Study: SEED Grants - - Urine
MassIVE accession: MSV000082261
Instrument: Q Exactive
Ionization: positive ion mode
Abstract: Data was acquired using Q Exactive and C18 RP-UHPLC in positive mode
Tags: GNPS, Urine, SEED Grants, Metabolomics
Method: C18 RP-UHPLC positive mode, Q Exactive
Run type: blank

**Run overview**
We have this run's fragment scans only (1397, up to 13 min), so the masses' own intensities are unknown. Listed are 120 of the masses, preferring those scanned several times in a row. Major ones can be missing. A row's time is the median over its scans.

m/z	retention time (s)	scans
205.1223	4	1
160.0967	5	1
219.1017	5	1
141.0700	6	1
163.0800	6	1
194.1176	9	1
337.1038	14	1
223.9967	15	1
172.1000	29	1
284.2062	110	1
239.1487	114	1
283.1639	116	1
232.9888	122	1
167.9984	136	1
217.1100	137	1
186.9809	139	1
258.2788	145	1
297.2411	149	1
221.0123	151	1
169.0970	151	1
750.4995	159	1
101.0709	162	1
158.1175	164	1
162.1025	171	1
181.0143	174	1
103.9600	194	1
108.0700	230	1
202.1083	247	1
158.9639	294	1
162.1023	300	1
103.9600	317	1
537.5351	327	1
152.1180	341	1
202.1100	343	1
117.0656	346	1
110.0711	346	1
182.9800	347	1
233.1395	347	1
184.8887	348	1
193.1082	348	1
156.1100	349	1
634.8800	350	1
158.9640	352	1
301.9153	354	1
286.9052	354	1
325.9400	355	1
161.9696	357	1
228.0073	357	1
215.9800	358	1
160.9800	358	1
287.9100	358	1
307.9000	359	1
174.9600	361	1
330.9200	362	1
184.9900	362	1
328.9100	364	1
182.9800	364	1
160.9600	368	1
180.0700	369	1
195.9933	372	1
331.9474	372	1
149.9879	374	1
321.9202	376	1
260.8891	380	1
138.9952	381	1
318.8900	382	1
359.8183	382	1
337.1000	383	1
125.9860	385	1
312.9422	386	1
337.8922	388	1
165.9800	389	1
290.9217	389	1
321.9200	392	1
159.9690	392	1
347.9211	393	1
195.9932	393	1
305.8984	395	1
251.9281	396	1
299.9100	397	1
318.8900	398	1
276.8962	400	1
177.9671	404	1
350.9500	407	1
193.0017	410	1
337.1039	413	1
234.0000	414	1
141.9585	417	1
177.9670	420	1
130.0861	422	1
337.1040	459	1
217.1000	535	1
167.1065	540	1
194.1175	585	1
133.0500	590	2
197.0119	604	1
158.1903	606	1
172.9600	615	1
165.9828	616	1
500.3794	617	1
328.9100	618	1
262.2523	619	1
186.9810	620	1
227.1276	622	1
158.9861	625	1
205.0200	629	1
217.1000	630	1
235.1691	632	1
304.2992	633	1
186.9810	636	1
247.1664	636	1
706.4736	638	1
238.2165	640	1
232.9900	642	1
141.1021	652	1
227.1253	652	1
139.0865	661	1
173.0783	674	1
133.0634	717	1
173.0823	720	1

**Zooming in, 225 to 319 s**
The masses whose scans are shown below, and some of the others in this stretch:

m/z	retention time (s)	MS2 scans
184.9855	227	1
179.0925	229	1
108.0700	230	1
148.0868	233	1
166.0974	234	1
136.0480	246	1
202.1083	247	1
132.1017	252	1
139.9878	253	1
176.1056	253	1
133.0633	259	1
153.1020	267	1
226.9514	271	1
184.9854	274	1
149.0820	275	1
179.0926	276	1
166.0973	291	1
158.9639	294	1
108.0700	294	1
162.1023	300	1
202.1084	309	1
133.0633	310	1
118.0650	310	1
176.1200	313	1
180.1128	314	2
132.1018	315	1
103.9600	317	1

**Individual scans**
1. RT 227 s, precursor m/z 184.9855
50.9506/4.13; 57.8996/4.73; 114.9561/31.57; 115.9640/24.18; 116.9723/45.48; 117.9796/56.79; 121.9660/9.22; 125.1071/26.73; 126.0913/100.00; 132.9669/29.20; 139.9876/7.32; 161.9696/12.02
Likely inorganic or metal-containing ion.

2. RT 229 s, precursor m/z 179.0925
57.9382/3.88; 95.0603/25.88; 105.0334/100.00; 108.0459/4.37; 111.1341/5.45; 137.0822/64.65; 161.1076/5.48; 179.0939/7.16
Ion formula probably C8H11N4O+.

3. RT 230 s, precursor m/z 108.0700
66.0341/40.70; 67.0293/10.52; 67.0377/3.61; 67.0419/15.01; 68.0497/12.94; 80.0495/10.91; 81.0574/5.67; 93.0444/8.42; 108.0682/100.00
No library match. No confident formula. Small ions: 80.0495 C5H6N+, 68.0497 C4H6N+, 67.0293 C3H3N2+, 66.0341 C4H4N+.

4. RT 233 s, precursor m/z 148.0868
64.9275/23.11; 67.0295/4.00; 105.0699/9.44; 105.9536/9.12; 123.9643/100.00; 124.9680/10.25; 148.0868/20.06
Ion formula probably C8H10N3+. This spectrum alone may not be enough to confirm it. Much of the strong signal is not assigned to this ion.

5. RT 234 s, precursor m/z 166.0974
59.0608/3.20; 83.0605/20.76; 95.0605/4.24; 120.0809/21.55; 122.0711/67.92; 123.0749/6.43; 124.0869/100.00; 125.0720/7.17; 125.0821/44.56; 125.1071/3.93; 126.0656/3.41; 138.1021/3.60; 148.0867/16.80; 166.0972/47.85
Fragments: 148.0867 C8H10N3+, 124.0869 C6H10N3+, 122.0711 C6H8N3+, 83.0605 C4H7N2+. Ion C8H12N3O+, likely [M+H]+ of C8H11N3O; structure open.
Candidates for C8H11N3O [M+H]+, with the chance of each:
- 0.05 N-[(2-methylpyrimidin-4-yl)methyl]acetamide, CC(=O)NCc1ccnc(C)n1
- 0.05 CC(=O)Cc1cnc(C)nc1N (in silico)
- 0.03 Cc1ncc(CCC=O)c(N)n1 (in silico)
- 0.87 none of these

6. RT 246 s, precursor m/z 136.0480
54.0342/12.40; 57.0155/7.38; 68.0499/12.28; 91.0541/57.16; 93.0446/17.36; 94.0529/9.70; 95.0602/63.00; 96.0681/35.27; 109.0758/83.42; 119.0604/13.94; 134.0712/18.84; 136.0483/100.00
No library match. No confident formula. Small ions: 68.0499 C4H6N+, 54.0342 C3H4N+.

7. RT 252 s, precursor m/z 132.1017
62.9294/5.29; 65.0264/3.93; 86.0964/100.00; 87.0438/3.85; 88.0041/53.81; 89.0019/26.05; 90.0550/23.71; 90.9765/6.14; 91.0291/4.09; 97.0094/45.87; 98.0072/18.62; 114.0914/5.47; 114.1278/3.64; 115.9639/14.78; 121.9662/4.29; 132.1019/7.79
Ion C6H14NO2+, likely [M+H]+ of C6H13NO2; structure open. Much of the strong signal is not assigned to this ion.

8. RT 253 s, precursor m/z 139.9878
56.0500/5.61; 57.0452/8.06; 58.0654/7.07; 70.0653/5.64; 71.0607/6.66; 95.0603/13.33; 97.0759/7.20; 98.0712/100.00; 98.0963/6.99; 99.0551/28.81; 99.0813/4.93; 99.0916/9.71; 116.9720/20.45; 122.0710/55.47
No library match. No confident formula.

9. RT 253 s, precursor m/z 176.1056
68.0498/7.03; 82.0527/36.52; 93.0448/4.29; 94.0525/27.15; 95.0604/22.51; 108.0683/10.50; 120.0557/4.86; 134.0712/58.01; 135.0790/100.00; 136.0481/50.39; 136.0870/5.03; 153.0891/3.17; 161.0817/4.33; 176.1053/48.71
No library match. No confident formula. Small ions: 136.0870 C7H10N3+, 134.0712 C7H8N3+, 68.0498 C4H6N+.

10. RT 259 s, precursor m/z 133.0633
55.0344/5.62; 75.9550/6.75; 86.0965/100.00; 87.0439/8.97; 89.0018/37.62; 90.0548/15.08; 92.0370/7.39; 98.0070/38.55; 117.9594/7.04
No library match. No confident formula.

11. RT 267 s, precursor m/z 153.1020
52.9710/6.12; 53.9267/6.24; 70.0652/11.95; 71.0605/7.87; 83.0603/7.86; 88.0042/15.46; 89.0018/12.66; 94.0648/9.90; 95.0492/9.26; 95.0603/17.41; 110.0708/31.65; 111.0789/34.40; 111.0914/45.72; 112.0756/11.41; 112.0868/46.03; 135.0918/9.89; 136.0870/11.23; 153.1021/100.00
Ion formula probably C8H13N2O+. This spectrum alone may not be enough to confirm it.

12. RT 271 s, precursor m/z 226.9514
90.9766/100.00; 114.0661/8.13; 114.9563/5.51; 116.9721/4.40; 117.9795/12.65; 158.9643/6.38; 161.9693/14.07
Likely salt cluster ion.

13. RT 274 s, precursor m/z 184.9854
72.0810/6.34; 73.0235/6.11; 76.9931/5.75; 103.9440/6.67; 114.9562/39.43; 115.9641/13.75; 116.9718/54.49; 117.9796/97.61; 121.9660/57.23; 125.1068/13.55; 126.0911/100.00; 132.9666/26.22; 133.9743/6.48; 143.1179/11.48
Likely inorganic or metal-containing ion.

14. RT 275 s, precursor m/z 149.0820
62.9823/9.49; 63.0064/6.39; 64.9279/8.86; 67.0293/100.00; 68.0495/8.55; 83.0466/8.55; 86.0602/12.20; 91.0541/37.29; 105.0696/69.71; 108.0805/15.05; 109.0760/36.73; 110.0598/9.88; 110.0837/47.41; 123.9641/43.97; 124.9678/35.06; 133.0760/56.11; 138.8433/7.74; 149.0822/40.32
Fragment formulas: 109.0760 C6H9N2+, 67.0293 C3H3N2+. Composition C7H9N4+; not identified further.

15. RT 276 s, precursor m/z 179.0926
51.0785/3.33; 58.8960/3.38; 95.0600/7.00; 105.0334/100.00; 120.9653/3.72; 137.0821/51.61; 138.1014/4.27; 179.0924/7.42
Ion formula probably C8H11N4O+.

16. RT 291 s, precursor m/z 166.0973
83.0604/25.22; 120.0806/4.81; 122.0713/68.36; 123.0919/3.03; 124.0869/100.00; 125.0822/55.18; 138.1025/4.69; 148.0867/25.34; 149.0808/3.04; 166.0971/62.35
Ion C8H12N3O+, likely [M+H]+ of C8H11N3O; structure open.
Candidates for C8H11N3O [M+H]+, with the chance of each:
- 0.05 N-[(2-methylpyrimidin-4-yl)methyl]acetamide, CC(=O)NCc1ccnc(C)n1
- 0.05 CC(=O)Cc1cnc(C)nc1N (in silico)
- 0.03 Cc1ncc(CCC=O)c(N)n1 (in silico)
- 0.87 none of these

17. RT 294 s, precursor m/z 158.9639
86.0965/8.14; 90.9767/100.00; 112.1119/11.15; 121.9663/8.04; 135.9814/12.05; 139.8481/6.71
Likely salt cluster ion.

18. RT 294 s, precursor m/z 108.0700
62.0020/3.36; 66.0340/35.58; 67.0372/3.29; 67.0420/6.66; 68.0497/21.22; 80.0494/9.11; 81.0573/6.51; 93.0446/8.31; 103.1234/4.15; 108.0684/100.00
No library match. No confident formula. Small ions: 93.0446 C5H5N2+, 80.0494 C5H6N+, 68.0497 C4H6N+, 66.0340 C4H4N+.

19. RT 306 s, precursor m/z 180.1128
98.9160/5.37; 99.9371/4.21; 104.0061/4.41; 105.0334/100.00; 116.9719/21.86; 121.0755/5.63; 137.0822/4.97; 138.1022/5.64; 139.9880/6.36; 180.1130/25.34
Ion C9H14N3O+, likely [M+H]+ of C9H13N3O; structure open.

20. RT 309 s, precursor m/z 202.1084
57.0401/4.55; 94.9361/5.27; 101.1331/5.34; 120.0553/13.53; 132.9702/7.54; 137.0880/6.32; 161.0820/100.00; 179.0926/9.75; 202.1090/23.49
Composition C10H12N5+; not identified further. This scan alone may not settle the call.

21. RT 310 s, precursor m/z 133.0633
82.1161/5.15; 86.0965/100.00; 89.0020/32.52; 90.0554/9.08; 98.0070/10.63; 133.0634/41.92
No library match. No confident formula.

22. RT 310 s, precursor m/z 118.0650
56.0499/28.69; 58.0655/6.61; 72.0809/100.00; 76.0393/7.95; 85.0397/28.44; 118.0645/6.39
Composition C8H8N+; not identified further. This scan alone may not settle the call. Much of the strong signal is not assigned to this ion.

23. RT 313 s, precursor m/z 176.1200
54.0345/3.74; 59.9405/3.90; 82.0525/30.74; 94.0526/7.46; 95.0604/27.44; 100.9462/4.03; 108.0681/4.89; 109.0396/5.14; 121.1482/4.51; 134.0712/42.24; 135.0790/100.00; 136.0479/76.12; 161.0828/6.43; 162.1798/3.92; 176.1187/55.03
Ion C10H14N3+, likely [M+H]+ of C10H13N3; structure open.

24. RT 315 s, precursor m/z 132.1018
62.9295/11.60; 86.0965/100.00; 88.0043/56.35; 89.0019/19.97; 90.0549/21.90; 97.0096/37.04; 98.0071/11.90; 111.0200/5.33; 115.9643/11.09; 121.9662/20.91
Ion C6H14NO2+, likely [M+H]+ of C6H13NO2; structure open. Much of the strong signal is not assigned to this ion.

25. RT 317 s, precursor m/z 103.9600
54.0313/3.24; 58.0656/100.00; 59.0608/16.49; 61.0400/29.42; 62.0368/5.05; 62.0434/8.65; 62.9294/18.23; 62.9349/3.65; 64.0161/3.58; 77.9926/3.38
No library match. No confident formula.

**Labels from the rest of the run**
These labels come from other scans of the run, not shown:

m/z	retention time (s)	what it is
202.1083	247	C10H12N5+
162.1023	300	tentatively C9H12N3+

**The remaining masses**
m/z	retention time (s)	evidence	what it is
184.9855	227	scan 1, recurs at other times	probably an inorganic or metal-containing ion (perhaps background, or a peak's tail)
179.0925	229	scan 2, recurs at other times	tentatively C8H11N4O+ (perhaps background, or a peak's tail)
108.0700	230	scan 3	not assigned
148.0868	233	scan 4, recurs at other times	tentatively C8H10N3+ (the spectrum may be mixed) (perhaps background, or a peak's tail)
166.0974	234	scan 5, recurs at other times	probably C8H11N3O [M+H]+ (perhaps background, or a peak's tail)
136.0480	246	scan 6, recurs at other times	not assigned (perhaps background, or a peak's tail)
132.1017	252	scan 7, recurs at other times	probably C6H13NO2 [M+H]+ (the spectrum may be mixed) (perhaps background, or a peak's tail)
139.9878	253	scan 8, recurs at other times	not assigned (perhaps background, or a peak's tail)
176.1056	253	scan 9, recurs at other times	not assigned (perhaps background, or a peak's tail)
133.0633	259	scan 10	not assigned
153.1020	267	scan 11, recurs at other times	tentatively C8H13N2O+ (perhaps background, or a peak's tail)
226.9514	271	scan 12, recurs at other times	probably a salt cluster ion (perhaps background, or a peak's tail)
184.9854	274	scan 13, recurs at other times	probably an inorganic or metal-containing ion (perhaps background, or a peak's tail)
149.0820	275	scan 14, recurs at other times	probably C7H9N4+ (perhaps background, or a peak's tail)
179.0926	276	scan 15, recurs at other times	tentatively C8H11N4O+ (perhaps background, or a peak's tail)
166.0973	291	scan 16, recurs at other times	probably C8H11N3O [M+H]+ (perhaps background, or a peak's tail)
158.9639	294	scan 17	probably a salt cluster ion
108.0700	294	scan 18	not assigned
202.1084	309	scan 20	probably C10H12N5+
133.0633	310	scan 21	not assigned
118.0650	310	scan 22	probably C8H8N+ (the spectrum may be mixed)
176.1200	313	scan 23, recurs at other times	probably C10H13N3 [M+H]+ (perhaps background, or a peak's tail)
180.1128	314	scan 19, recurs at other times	probably C9H13N3O [M+H]+ (perhaps background, or a peak's tail)
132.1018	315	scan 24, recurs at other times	probably C6H13NO2 [M+H]+ (the spectrum may be mixed) (perhaps background, or a peak's tail)
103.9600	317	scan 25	not assigned